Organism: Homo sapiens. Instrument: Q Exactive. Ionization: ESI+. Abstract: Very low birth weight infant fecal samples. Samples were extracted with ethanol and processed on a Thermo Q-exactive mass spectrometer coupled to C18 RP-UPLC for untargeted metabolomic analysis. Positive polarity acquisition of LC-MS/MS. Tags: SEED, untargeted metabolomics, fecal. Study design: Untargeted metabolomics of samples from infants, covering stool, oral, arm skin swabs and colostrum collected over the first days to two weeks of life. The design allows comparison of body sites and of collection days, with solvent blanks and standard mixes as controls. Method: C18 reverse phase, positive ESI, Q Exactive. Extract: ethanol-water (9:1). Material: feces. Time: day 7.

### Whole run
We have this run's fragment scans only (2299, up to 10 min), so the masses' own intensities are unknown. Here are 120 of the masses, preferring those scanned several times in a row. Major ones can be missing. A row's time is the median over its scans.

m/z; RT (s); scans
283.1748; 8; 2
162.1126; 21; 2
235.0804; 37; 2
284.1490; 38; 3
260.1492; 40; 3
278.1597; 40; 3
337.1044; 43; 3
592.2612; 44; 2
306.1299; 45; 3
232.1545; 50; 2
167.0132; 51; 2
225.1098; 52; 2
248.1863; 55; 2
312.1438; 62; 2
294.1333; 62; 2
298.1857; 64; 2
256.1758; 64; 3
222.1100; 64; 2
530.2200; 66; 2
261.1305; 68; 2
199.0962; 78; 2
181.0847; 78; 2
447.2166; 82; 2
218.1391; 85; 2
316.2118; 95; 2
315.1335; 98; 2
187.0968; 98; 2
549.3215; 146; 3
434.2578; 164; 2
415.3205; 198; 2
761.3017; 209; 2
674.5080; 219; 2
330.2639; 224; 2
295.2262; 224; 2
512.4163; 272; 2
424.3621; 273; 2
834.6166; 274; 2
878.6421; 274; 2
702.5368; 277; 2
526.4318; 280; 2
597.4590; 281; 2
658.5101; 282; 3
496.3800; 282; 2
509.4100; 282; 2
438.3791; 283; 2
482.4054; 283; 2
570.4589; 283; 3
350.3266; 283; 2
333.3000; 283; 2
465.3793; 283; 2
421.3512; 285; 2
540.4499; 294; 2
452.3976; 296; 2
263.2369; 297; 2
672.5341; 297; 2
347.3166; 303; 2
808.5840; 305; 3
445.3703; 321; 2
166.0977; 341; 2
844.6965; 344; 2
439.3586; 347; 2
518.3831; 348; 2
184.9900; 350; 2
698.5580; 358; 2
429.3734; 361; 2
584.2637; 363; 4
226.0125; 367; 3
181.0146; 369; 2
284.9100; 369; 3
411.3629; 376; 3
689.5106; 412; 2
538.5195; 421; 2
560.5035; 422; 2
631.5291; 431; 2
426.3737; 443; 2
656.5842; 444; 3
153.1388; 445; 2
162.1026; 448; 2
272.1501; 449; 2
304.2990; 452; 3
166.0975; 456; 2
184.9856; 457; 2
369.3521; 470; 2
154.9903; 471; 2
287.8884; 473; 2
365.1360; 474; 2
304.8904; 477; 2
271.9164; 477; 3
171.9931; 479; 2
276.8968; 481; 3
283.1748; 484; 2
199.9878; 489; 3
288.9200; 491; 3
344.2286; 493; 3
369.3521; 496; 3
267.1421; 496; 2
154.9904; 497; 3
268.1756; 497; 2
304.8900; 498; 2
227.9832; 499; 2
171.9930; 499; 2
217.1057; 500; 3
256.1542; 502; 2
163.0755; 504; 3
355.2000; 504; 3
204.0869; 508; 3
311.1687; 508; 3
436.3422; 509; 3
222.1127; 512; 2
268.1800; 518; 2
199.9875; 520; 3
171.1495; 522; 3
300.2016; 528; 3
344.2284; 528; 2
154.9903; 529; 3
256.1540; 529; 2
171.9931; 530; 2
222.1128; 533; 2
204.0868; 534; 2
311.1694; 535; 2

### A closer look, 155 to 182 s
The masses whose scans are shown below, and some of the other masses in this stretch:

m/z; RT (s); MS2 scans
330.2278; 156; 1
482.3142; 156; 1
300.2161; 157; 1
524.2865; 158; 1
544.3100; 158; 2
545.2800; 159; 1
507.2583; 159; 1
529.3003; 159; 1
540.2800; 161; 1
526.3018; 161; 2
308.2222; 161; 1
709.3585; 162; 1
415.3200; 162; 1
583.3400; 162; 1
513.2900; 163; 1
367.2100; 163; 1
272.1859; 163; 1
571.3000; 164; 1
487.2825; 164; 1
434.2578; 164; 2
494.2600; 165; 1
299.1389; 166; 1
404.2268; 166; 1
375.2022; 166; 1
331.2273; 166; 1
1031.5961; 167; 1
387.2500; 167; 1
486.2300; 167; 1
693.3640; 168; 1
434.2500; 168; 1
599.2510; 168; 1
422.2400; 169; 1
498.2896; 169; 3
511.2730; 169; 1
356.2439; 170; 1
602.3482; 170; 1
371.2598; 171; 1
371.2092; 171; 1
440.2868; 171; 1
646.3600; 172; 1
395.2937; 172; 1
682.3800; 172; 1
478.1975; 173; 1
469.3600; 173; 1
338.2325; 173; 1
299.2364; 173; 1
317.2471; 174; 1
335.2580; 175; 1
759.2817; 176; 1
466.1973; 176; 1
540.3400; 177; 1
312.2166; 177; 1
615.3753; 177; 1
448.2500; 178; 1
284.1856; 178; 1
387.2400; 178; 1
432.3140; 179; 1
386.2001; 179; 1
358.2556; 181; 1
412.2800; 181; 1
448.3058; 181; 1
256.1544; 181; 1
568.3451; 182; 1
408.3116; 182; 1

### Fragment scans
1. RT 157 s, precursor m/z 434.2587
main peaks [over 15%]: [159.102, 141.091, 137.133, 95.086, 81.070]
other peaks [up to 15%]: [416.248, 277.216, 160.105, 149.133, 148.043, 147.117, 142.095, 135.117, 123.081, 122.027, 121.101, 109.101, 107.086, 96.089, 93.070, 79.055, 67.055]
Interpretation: Ion formula probably C21H40NO6S+.
Peak formulas, by exact mass:
- 67.055: C5H7+
- 81.070: C6H9+
- 93.070: C7H9+
- 95.086: C7H11+
- 121.101: C9H13+
- 122.027: C3H8NO2S+
- 137.133: C10H17+
- 141.091: C8H13O2+
- 148.043: C5H10NO2S+
- 159.102: C8H15O3+
- 277.216: C18H29O2+
- 416.248: C21H38NO5S+ (loss of H2O)

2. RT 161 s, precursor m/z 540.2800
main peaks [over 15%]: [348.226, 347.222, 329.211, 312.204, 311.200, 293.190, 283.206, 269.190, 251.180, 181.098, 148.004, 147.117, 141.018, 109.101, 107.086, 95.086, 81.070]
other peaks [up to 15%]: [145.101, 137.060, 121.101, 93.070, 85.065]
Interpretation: C27H42NO10+; most likely C27H38O10 as [M+NH4]+. No structure assigned. Class: Steroids and steroid derivatives.
Peak formulas, by exact mass:
- 81.070: C6H9+
- 85.065: C5H9O+
- 93.070: C7H9+
- 95.086: C7H11+
- 107.086: C8H11+
- 109.101: C8H13+
- 121.101: C9H13+
- 137.060: C8H9O2+
- 141.018: C6H5O4+
- 145.101: C11H13+
- 147.117: C11H15+
- 251.180: C19H23+
- 269.190: C19H25O+
- 283.206: C20H27O+
- 293.190: C21H25O+
- 311.200: C21H27O2+
- 329.211: C21H29O3+
- 347.222: C21H31O4+

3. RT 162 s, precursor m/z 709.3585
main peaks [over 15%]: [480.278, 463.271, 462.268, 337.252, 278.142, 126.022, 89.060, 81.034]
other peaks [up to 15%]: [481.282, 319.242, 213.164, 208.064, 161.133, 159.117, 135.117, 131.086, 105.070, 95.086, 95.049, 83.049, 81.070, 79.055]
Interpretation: Ion formula probably C32H57N2O13S+.
Peak formulas, by exact mass:
- 79.055: C6H7+
- 81.034: C5H5O+
- 81.070: C6H9+
- 83.049: C5H7O+
- 89.060: C4H9O2+
- 95.049: C6H7O+
- 95.086: C7H11+
- 105.070: C8H9+
- 126.022: C2H8NO3S+
- 131.086: C10H11+
- 135.117: C10H15+
- 159.117: C12H15+
- 161.133: C12H17+
- 208.064: C7H14NO4S+
- 213.164: C16H21+
- 278.142: C12H24NO4S+
- 462.268: C22H40NO9+

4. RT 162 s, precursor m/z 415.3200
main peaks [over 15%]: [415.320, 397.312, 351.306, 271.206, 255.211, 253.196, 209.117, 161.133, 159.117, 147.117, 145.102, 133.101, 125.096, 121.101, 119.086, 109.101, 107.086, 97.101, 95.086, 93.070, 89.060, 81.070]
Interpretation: C27H43O3+; most likely C27H42O3 as [M+H]+. No structure assigned.
Peak formulas, by exact mass:
- 81.070: C6H9+
- 93.070: C7H9+
- 95.086: C7H11+
- 97.101: C7H13+
- 107.086: C8H11+
- 109.101: C8H13+
- 119.086: C9H11+
- 121.101: C9H13+
- 125.096: C8H13O+
- 133.101: C10H13+
- 145.102: C11H13+
- 147.117: C11H15+
- 159.117: C12H15+
- 161.133: C12H17+
- 209.117: C12H17O3+
- 253.196: C19H25+
- 255.211: C19H27+
- 271.206: C19H27O+
- 351.306: C26H39+ (loss of CH2O2 + H2O)
- 397.312: C27H41O2+ (loss of H2O)
- 415.320: C27H43O3+ precursor

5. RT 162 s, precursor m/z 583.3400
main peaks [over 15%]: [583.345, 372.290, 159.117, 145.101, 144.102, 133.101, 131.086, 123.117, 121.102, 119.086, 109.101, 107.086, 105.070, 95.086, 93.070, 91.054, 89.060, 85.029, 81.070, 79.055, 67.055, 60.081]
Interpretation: By mass alone: 159.117 C12H15+, 145.101 C11H13+, 144.102 C7H14NO2+, 133.101 C10H13+, 131.086 C10H11+, 123.117 C9H15+, 121.102 C9H13+, 119.086 C9H11+, 109.101 C8H13+, 107.086 C8H11+, 105.070 C8H9+, 95.086 C7H11+, 93.070 C7H9+, 91.054 C7H7+, 89.060 C4H9O2+, 85.029 C4H5O2+, 81.070 C6H9+, 79.055 C6H7+, 67.055 C5H7+, 60.081 C3H10N+.

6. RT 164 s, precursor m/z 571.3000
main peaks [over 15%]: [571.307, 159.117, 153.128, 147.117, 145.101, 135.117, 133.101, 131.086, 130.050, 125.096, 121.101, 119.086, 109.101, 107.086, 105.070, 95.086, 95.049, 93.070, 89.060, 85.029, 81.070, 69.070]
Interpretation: By mass alone: 159.117 C12H15+, 153.128 C10H17O+, 147.117 C11H15+, 145.101 C11H13+, 135.117 C10H15+, 133.101 C10H13+, 131.086 C10H11+, 130.050 C5H8NO3+, 121.101 C9H13+, 119.086 C9H11+, 109.101 C8H13+, 107.086 C8H11+, 105.070 C8H9+, 95.086 C7H11+, 93.070 C7H9+, 89.060 C4H9O2+, 85.029 C4H5O2+, 81.070 C6H9+, 69.070 C5H9+.

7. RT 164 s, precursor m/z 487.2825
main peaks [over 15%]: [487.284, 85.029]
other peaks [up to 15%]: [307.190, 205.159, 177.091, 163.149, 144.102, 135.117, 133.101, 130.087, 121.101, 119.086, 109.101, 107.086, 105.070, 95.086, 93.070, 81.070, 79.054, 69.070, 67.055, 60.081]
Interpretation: By mass alone: 163.149 C12H19+, 133.101 C10H13+, 121.101 C9H13+, 109.101 C8H13+, 107.086 C8H11+, 95.086 C7H11+, 93.070 C7H9+, 85.029 C4H5O2+, 81.070 C6H9+, 69.070 C5H9+, 67.055 C5H7+, 60.081 C3H10N+.

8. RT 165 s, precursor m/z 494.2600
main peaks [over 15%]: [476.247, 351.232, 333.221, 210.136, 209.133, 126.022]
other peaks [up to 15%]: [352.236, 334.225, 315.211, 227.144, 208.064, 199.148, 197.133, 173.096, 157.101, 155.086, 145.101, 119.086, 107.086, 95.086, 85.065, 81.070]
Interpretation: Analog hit: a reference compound | CC(CCC(=O)NCCS(=O)(=O)O)C1CCC2C3C=CC4CC(=O)CCC4(C)C3CC(O)C12C | [M+H]+ | delta -2.0157 | -H2. Ion C26H40NO6S+, neutral C26H39NO6S. Probably two fewer hydrogens (one more ring or double bond); the site is not known. The formula is firmer than the structure.
Peak formulas, by exact mass:
- 81.070: C6H9+
- 85.065: C5H9O+
- 95.086: C7H11+
- 107.086: C8H11+
- 119.086: C9H11+
- 126.022: C2H8NO3S+
- 145.101: C11H13+
- 155.086: C12H11+
- 157.101: C12H13+
- 173.096: C12H13O+
- 197.133: C15H17+
- 199.148: C15H19+
- 208.064: C7H14NO4S+
- 209.133: C16H17+
- 227.144: C16H19O+
- 315.211: C24H27+
- 333.221: C24H29O+
- 351.232: C24H31O2+
- 476.247: C26H38NO5S+ (loss of H2O)

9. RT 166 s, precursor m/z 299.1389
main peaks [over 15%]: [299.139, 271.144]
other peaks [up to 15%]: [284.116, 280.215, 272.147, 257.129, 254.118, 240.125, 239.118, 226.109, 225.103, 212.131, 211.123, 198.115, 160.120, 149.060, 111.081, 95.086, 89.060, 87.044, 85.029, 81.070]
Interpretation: Ion formula probably C17H19N2O3+.
Peak formulas, by exact mass:
- 81.070: C6H9+
- 85.029: C4H5O2+
- 87.044: C4H7O2+
- 95.086: C7H11+
- 111.081: C7H11O+
- 149.060: C9H9O2+
- 198.115: C13H14N2+•
- 211.123: C14H15N2+ (loss of C3H4O3)
- 212.131: C14H16N2+•
- 225.103: C14H13N2O+ (loss of C3H6O2)
- 239.118: C15H15N2O+ (loss of C2H4O2)
- 240.125: C15H16N2O+•
- 254.118: C16H16NO2+ (loss of CH3NO)
- 257.129: C15H17N2O2+ (loss of C2H2O)
- 271.144: C16H19N2O2+ (loss of CO)
- 284.116: C16H16N2O3+•
- 299.139: C17H19N2O3+ precursor

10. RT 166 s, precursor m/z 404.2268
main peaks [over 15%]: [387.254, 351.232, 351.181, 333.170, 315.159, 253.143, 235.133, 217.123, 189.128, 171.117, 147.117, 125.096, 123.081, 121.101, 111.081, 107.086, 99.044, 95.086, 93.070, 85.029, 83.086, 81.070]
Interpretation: C19H34NO8+; most likely C19H30O8 as [M+NH4]+. No structure assigned.
Peak formulas, by exact mass:
- 81.070: C6H9+
- 83.086: C6H11+
- 85.029: C4H5O2+
- 93.070: C7H9+
- 95.086: C7H11+
- 99.044: C5H7O2+
- 107.086: C8H11+
- 111.081: C7H11O+
- 121.101: C9H13+
- 123.081: C8H11O+
- 125.096: C8H13O+
- 147.117: C11H15+
- 171.117: C13H15+
- 189.128: C13H17O+
- 217.123: C14H17O2+
- 253.143: C14H21O4+
- 315.159: C19H23O4+
- 333.170: C19H25O5+
- 351.181: C19H27O6+ (loss of 2 H2O + NH3)

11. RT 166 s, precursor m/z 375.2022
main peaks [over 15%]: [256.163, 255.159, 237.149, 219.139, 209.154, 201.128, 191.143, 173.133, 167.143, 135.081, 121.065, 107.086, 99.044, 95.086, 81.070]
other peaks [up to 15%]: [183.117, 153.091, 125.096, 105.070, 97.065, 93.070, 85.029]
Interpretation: C18H31O8+; most likely C18H30O8 as [M+H]+. No structure assigned.
Peak formulas, by exact mass:
- 81.070: C6H9+
- 85.029: C4H5O2+
- 93.070: C7H9+
- 95.086: C7H11+
- 97.065: C6H9O+
- 99.044: C5H7O2+
- 105.070: C8H9+
- 107.086: C8H11+
- 121.065: C8H9O+
- 125.096: C8H13O+
- 135.081: C9H11O+
- 153.091: C9H13O2+
- 167.143: C11H19O+
- 173.133: C13H17+
- 183.117: C14H15+
- 191.143: C13H19O+
- 201.128: C14H17O+
- 209.154: C13H21O2+
- 237.149: C14H21O3+
- 255.159: C14H23O4+

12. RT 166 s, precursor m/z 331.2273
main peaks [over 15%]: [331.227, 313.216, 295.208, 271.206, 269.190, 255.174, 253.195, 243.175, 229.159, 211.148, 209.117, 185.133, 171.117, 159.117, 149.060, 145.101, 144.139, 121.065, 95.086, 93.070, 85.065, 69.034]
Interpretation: Ion formula probably C21H31O3+.
Peak formulas, by exact mass:
- 69.034: C4H5O+
- 85.065: C5H9O+
- 93.070: C7H9+
- 95.086: C7H11+
- 121.065: C8H9O+
- 145.101: C11H13+
- 149.060: C9H9O2+
- 159.117: C12H15+
- 171.117: C13H15+
- 185.133: C14H17+
- 209.117: C12H17O3+
- 211.148: C16H19+
- 229.159: C16H21O+
- 243.175: C17H23O+ (loss of C4H8O2)
- 253.195: C19H25+ (loss of C2H6O3)
- 255.174: C18H23O+ (loss of C3H8O2)
- 269.190: C19H25O+ (loss of C2H6O2)
- 271.206: C19H27O+ (loss of C2H4O2)
- 295.208: C21H27O+ (loss of 2 H2O)
- 313.216: C21H29O2+ (loss of H2O)
- 331.227: C21H31O3+ precursor

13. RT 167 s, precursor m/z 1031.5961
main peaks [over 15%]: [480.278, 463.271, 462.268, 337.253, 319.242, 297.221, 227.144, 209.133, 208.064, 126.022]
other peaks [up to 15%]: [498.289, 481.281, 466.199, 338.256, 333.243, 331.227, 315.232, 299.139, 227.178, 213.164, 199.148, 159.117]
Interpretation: Ion formula C52H91N2O14S2+; adduct and structure open. Class: Steroids and steroid derivatives.
Peak formulas, by exact mass:
- 126.022: C2H8NO3S+
- 159.117: C12H15+
- 199.148: C15H19+
- 208.064: C7H14NO4S+
- 213.164: C16H21+
- 227.144: C16H19O+
- 227.178: C17H23+
- 297.221: C21H29O+
- 299.139: C17H19N2O3+
- 315.232: C21H31O2+
- 331.227: C21H31O3+
- 333.243: C21H33O3+

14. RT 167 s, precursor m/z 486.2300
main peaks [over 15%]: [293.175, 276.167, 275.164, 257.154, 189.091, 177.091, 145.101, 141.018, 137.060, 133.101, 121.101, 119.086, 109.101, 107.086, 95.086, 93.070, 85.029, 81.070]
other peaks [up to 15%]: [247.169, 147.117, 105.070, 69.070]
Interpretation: Ranked ion formulas (unconfirmed): C18H36N3O12+ 0.23. By mass alone: 147.117 C11H15+, 145.101 C11H13+, 133.101 C10H13+, 121.101 C9H13+, 119.086 C9H11+, 109.101 C8H13+, 107.086 C8H11+, 105.070 C8H9+, 95.086 C7H11+, 93.070 C7H9+, 85.029 C4H5O2+, 81.070 C6H9+, 69.070 C5H9+.

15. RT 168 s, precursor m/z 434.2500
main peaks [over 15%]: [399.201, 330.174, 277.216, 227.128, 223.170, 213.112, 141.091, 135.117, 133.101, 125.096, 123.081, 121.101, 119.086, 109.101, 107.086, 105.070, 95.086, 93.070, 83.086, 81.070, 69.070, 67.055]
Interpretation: Ranked ion formulas (unconfirmed): C19H36N3O8+ 0.08. By mass alone: 135.117 C10H15+, 133.101 C10H13+, 121.101 C9H13+, 119.086 C9H11+, 109.101 C8H13+, 107.086 C8H11+, 105.070 C8H9+, 95.086 C7H11+, 93.070 C7H9+, 83.086 C6H11+, 81.070 C6H9+, 69.070 C5H9+, 67.055 C5H7+.

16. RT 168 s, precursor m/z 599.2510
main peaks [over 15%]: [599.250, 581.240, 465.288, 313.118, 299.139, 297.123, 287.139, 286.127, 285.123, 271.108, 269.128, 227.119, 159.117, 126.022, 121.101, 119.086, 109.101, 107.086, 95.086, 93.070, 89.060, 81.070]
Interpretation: Ion formula probably C33H35N4O7+.
Peak formulas, by exact mass:
- 81.070: C6H9+
- 93.070: C7H9+
- 95.086: C7H11+
- 107.086: C8H11+
- 109.101: C8H13+
- 119.086: C9H11+
- 121.101: C9H13+
- 159.117: C12H15+
- 227.119: C14H15N2O+
- 269.128: C16H17N2O2+
- 271.108: C15H15N2O3+
- 285.123: C16H17N2O3+
- 287.139: C16H19N2O3+
- 297.123: C17H17N2O3+
- 299.139: C17H19N2O3+
- 313.118: C17H17N2O4+
- 581.240: C33H33N4O6+ (loss of H2O)
- 599.250: C33H35N4O7+ precursor

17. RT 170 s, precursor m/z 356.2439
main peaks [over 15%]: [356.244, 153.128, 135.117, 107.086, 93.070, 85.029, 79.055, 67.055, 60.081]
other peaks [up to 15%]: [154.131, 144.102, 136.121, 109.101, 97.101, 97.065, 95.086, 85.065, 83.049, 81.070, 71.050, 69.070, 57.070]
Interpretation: C19H34NO5+; most likely C19H33NO5 as [M+H]+. No structure assigned.
Peak formulas, by exact mass:
- 57.070: C4H9+
- 60.081: C3H10N+
- 67.055: C5H7+
- 69.070: C5H9+
- 71.050: C4H7O+
- 79.055: C6H7+
- 81.070: C6H9+
- 83.049: C5H7O+
- 85.029: C4H5O2+
- 85.065: C5H9O+
- 93.070: C7H9+
- 95.086: C7H11+
- 97.065: C6H9O+
- 97.101: C7H13+
- 107.086: C8H11+
- 109.101: C8H13+
- 135.117: C10H15+
- 144.102: C7H14NO2+
- 153.128: C10H17O+
- 356.244: C19H34NO5+ precursor

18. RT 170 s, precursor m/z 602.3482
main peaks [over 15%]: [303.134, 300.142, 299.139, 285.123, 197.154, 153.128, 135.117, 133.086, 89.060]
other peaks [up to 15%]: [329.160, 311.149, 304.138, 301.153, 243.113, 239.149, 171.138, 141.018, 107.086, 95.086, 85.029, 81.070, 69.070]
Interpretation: By mass alone: 135.117 C10H15+, 107.086 C8H11+, 95.086 C7H11+, 89.060 C4H9O2+, 85.029 C4H5O2+, 81.070 C6H9+, 69.070 C5H9+.

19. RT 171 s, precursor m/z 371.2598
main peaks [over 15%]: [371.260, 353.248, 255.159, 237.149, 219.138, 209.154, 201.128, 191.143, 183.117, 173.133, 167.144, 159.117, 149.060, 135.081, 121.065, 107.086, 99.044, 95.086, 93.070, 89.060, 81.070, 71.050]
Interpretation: Ion formula probably C24H35O3+. A better scan would help confirm this.
Peak formulas, by exact mass:
- 71.050: C4H7O+
- 81.070: C6H9+
- 93.070: C7H9+
- 95.086: C7H11+
- 99.044: C5H7O2+
- 107.086: C8H11+
- 121.065: C8H9O+
- 135.081: C9H11O+
- 149.060: C9H9O2+
- 159.117: C12H15+
- 167.144: C11H19O+
- 173.133: C13H17+
- 183.117: C14H15+
- 191.143: C13H19O+
- 201.128: C14H17O+
- 209.154: C13H21O2+
- 219.138: C14H19O2+
- 237.149: C14H21O3+
- 353.248: C24H33O2+ (loss of H2O)
- 371.260: C24H35O3+ precursor

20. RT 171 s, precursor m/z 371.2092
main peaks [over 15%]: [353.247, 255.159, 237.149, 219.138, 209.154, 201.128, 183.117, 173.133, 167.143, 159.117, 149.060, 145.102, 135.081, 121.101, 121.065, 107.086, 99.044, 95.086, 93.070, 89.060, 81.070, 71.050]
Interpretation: Ion formula probably C19H31O7+. Another ion of the same compound would help confirm this.
Peak formulas, by exact mass:
- 71.050: C4H7O+
- 81.070: C6H9+
- 89.060: C4H9O2+
- 93.070: C7H9+
- 95.086: C7H11+
- 99.044: C5H7O2+
- 107.086: C8H11+
- 121.065: C8H9O+
- 121.101: C9H13+
- 135.081: C9H11O+
- 145.102: C11H13+
- 149.060: C9H9O2+
- 159.117: C12H15+
- 167.143: C11H19O+
- 173.133: C13H17+
- 183.117: C14H15+
- 201.128: C14H17O+
- 209.154: C13H21O2+
- 219.138: C14H19O2+
- 237.149: C14H21O3+
- 255.159: C14H23O4+

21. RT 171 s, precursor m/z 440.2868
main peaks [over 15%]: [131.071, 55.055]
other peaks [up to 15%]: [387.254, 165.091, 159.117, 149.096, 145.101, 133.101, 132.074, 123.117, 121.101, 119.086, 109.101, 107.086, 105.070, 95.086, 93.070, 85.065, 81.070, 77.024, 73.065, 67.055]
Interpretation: Ion formula probably C20H42NO9+. A better scan would help confirm this.
Peak formulas, by exact mass:
- 55.055: C4H7+
- 77.024: C2H5O3+
- 81.070: C6H9+
- 93.070: C7H9+
- 95.086: C7H11+
- 107.086: C8H11+
- 131.071: C6H11O3+
- 165.091: C10H13O2+

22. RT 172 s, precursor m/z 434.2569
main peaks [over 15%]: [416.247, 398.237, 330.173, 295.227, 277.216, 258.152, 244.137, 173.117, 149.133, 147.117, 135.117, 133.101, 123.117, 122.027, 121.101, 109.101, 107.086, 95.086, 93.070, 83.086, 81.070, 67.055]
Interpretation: C21H40NO6S+; most likely C21H39NO6S as [M+H]+. No structure assigned.
Peak formulas, by exact mass:
- 67.055: C5H7+
- 81.070: C6H9+
- 83.086: C6H11+
- 93.070: C7H9+
- 95.086: C7H11+
- 107.086: C8H11+
- 109.101: C8H13+
- 121.101: C9H13+
- 122.027: C3H8NO2S+
- 123.117: C9H15+
- 133.101: C10H13+
- 135.117: C10H15+
- 147.117: C11H15+
- 149.133: C11H17+
- 173.117: C9H17O3+
- 244.137: C12H22NO2S+
- 258.152: C13H24NO2S+
- 277.216: C18H29O2+
- 295.227: C18H31O3+
- 330.173: C16H28NO4S+
- 398.237: C21H36NO4S+ (loss of 2 H2O)
- 416.247: C21H38NO5S+ (loss of H2O)

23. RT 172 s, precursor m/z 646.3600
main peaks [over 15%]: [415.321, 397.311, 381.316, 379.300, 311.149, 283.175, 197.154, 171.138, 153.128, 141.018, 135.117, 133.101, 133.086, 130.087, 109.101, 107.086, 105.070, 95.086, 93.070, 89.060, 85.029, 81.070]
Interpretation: Ranked ion formulas (unconfirmed): C35H52NO10+ 0.27. By mass alone: 135.117 C10H15+, 133.101 C10H13+, 109.101 C8H13+, 107.086 C8H11+, 105.070 C8H9+, 95.086 C7H11+, 93.070 C7H9+, 89.060 C4H9O2+, 85.029 C4H5O2+, 81.070 C6H9+.

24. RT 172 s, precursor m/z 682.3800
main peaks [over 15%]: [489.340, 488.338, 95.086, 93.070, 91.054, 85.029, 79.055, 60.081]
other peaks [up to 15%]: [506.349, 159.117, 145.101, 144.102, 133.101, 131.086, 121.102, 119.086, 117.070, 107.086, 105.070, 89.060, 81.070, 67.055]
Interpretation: Ion formula probably C35H56NO12+.
Peak formulas, by exact mass:
- 60.081: C3H10N+
- 67.055: C5H7+
- 79.055: C6H7+
- 81.070: C6H9+
- 85.029: C4H5O2+
- 89.060: C4H9O2+
- 91.054: C7H7+
- 93.070: C7H9+
- 95.086: C7H11+
- 105.070: C8H9+
- 107.086: C8H11+
- 117.070: C9H9+
- 119.086: C9H11+
- 121.102: C9H13+
- 131.086: C10H11+
- 133.101: C10H13+
- 144.102: C7H14NO2+
- 145.101: C11H13+
- 159.117: C12H15+
- 488.338: C29H46NO5+
- 506.349: C29H48NO6+

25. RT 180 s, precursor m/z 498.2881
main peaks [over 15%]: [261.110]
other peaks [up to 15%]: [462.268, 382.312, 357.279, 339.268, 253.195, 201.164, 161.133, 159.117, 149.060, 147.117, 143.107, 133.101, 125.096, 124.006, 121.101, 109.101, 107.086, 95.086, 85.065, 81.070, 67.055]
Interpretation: Ion formula C26H44NO6S+; adduct and structure open. A better scan would help confirm this.

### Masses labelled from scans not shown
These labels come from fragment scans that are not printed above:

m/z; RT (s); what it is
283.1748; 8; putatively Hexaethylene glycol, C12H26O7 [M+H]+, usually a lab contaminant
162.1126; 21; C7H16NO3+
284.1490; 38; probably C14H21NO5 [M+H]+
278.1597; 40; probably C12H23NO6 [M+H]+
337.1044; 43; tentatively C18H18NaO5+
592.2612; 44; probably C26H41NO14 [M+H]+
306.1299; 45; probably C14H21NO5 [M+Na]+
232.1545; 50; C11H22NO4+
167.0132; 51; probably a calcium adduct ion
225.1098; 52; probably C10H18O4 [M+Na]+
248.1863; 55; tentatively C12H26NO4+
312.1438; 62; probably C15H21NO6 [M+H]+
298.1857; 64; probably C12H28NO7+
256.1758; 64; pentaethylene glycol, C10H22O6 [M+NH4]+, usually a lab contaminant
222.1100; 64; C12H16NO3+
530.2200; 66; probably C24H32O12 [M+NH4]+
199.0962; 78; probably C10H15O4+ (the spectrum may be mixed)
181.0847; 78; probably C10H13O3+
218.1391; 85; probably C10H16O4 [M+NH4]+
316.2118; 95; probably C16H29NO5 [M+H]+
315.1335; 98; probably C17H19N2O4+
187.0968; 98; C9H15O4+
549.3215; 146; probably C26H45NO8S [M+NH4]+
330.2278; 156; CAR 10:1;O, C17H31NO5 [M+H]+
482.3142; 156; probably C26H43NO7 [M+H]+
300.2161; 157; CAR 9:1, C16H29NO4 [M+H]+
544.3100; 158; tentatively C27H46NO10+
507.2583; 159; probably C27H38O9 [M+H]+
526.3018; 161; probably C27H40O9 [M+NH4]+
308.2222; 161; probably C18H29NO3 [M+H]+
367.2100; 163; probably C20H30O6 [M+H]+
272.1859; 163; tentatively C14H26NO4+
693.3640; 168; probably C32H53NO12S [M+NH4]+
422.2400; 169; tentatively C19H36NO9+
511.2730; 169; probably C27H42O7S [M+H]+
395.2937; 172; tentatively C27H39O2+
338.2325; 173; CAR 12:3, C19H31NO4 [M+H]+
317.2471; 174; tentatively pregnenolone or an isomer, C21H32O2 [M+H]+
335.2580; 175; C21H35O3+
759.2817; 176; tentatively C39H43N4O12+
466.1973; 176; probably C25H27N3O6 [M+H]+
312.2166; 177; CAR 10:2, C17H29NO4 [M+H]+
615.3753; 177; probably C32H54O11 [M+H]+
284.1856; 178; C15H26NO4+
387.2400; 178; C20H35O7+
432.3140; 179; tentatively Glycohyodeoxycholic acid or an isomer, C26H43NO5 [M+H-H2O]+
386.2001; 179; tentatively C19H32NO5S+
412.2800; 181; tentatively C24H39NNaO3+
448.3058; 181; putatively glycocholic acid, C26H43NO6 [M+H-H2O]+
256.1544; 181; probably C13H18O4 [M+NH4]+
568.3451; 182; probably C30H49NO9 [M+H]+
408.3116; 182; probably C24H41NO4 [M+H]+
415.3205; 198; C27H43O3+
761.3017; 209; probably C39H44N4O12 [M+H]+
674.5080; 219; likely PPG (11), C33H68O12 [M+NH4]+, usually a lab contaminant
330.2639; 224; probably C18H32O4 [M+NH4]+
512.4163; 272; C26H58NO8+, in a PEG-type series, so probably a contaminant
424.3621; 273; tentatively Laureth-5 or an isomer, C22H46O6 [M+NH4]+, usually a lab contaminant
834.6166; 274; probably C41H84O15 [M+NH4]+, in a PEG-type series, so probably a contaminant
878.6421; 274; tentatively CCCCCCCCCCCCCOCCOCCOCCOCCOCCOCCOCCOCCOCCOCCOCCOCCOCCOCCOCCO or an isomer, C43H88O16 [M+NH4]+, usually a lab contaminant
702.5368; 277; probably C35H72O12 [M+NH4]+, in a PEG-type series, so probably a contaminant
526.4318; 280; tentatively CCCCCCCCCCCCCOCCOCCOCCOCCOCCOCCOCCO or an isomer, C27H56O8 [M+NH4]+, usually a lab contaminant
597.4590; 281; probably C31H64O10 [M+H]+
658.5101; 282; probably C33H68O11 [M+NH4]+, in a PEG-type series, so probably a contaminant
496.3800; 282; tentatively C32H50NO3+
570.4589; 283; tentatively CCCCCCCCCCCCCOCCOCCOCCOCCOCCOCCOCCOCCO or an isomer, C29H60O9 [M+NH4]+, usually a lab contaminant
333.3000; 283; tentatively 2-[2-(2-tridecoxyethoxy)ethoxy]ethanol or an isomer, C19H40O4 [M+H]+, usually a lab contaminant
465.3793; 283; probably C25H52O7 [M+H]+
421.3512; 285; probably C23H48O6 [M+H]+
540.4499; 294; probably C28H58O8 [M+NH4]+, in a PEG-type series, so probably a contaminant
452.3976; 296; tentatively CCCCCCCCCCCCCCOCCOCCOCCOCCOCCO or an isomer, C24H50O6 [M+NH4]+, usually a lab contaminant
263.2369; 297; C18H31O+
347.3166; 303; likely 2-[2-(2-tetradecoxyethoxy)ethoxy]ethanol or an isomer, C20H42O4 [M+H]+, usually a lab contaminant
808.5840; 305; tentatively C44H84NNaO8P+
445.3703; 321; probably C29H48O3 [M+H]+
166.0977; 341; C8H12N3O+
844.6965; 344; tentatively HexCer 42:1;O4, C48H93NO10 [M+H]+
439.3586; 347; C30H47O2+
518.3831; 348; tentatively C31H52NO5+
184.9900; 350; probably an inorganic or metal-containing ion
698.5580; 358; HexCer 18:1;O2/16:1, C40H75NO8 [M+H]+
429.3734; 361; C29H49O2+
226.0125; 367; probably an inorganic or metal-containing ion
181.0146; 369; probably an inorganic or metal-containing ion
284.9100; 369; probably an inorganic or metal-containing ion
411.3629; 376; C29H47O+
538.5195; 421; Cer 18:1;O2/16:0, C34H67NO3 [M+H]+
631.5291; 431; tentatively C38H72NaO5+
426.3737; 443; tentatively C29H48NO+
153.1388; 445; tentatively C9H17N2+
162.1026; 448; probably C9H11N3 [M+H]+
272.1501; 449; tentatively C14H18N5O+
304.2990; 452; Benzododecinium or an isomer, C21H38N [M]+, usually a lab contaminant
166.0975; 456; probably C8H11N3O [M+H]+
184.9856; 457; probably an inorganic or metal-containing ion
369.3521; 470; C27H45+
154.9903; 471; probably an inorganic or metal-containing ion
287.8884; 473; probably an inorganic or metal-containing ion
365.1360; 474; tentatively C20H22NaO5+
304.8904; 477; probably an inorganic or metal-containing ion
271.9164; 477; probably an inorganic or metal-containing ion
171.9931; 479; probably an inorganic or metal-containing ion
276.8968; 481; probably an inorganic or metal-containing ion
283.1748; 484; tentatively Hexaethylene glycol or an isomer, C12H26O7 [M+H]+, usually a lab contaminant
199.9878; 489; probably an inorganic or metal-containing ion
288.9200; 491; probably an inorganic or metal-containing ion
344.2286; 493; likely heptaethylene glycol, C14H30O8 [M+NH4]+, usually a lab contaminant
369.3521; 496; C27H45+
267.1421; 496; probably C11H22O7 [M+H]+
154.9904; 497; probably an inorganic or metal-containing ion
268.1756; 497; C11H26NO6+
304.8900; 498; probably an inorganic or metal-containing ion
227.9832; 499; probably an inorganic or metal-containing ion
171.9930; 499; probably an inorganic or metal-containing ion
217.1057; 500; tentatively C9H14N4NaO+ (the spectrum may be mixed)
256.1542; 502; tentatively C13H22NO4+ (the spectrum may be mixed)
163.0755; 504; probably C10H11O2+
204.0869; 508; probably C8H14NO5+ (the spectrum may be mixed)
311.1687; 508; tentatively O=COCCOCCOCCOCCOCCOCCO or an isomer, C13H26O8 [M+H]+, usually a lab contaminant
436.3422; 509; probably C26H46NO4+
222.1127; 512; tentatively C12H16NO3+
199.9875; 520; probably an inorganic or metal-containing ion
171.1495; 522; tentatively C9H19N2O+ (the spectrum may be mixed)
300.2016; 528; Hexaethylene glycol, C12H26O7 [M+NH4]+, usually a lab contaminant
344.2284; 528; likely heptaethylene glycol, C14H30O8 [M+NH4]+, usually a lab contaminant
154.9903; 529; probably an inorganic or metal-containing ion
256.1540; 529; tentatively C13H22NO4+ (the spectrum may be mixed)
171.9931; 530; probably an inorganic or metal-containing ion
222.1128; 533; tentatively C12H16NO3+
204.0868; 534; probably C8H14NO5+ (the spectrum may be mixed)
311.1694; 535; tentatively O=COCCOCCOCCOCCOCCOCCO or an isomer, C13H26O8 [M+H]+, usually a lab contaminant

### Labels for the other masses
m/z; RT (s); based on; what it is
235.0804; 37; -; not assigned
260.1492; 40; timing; probably [M+H-H2O]+ of the molecule that gives 278.1597 (C12H23NO6)
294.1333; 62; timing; probably [M+H-H2O]+ of the molecule that gives 312.1438 (C15H21NO6)
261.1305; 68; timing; probably [M+Na]+ of the molecule that gives 256.1758 (pentaethylene glycol), usually a lab contaminant
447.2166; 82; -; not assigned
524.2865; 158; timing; probably [M+NH4]+ of the molecule that gives 507.2583 (C27H38O9)
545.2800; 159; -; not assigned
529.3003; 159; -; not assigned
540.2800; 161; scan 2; probably C27H38O10 [M+NH4]+
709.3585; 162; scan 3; tentatively C32H57N2O13S+
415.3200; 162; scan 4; probably C27H42O3 [M+H]+
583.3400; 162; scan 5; not assigned
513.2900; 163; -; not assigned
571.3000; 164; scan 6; not assigned
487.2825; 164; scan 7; not assigned
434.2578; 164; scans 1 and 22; probably C21H39NO6S [M+H]+
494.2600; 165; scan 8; probably C26H39NO6S [M+H]+
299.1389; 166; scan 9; tentatively C17H19N2O3+
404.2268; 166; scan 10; probably C19H30O8 [M+NH4]+
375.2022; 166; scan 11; probably C18H30O8 [M+H]+
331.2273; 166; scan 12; tentatively C21H31O3+
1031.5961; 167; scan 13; C52H91N2O14S2+
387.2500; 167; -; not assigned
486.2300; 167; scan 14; not assigned
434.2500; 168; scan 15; not assigned
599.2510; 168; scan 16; tentatively C33H35N4O7+
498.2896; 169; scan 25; probably C26H44NO6S+
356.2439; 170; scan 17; probably C19H33NO5 [M+H]+
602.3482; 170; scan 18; not assigned
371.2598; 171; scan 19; tentatively C24H35O3+
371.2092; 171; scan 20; tentatively C19H31O7+
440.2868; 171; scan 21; tentatively C20H42NO9+
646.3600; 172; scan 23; not assigned
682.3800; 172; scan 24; tentatively C35H56NO12+
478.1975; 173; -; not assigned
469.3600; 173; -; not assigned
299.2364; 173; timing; probably [M+H-H2O]+ of the molecule that gives 317.2471 (tentatively pregnenolone or an isomer)
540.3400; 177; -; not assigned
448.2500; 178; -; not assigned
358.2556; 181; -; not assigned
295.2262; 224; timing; probably [M+H-H2O]+ of the molecule that gives 330.2639 (C18H32O4)
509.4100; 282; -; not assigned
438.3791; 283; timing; probably [M+NH4]+ of the molecule that gives 421.3512 (C23H48O6)
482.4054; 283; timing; probably [M+NH4]+ of the molecule that gives 465.3793 (C25H52O7)
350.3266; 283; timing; probably [M+NH4]+ of the molecule that gives 333.3000 (tentatively 2-[2-(2-tridecoxyethoxy)ethoxy]ethanol or an isomer), usually a lab contaminant
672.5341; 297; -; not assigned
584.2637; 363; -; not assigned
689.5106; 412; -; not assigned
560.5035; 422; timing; probably [M+Na]+ of the molecule that gives 538.5195 (Cer 18:1;O2/16:0)
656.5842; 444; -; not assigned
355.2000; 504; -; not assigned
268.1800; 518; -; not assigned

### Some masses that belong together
- At 40 s, 2 masses probably come from one molecule, C12H23NO6: 278.1597 [M+H]+ and 260.1492 [M+H-H2O]+.
- At 62 s, 2 masses probably come from one molecule, C15H21NO6: 312.1438 [M+H]+ and 294.1333 [M+H-H2O]+.
- At 64 s, 2 masses probably come from one molecule, pentaethylene glycol (C10H22O6), usually a lab contaminant: 256.1758 [M+NH4]+ and 261.1305 [M+Na]+.
- At 159 s, 2 masses probably come from one molecule, C27H38O9: 507.2583 [M+H]+ and 524.2865 [M+NH4]+.
- At 174 s, 2 masses probably come from one molecule, tentatively pregnenolone or an isomer (C21H32O2): 317.2471 [M+H]+ and 299.2364 [M+H-H2O]+.
- At 224 s, 2 masses probably come from one molecule, C18H32O4: 330.2639 [M+NH4]+ and 295.2262 [M+H-H2O]+.
- At 283 s, 2 masses probably come from one molecule, tentatively 2-[2-(2-tridecoxyethoxy)ethoxy]ethanol or an isomer (C19H40O4), usually a lab contaminant: 333.3000 [M+H]+ and 350.3266 [M+NH4]+.
- At 283 s, 2 masses probably come from one molecule, C25H52O7: 465.3793 [M+H]+ and 482.4054 [M+NH4]+.
- At 285 s, 2 masses probably come from one molecule, C23H48O6: 421.3512 [M+H]+ and 438.3791 [M+NH4]+.
- At 421 s, 2 masses probably come from one molecule, Cer 18:1;O2/16:0 (C34H67NO3): 538.5195 [M+H]+ and 560.5035 [M+Na]+.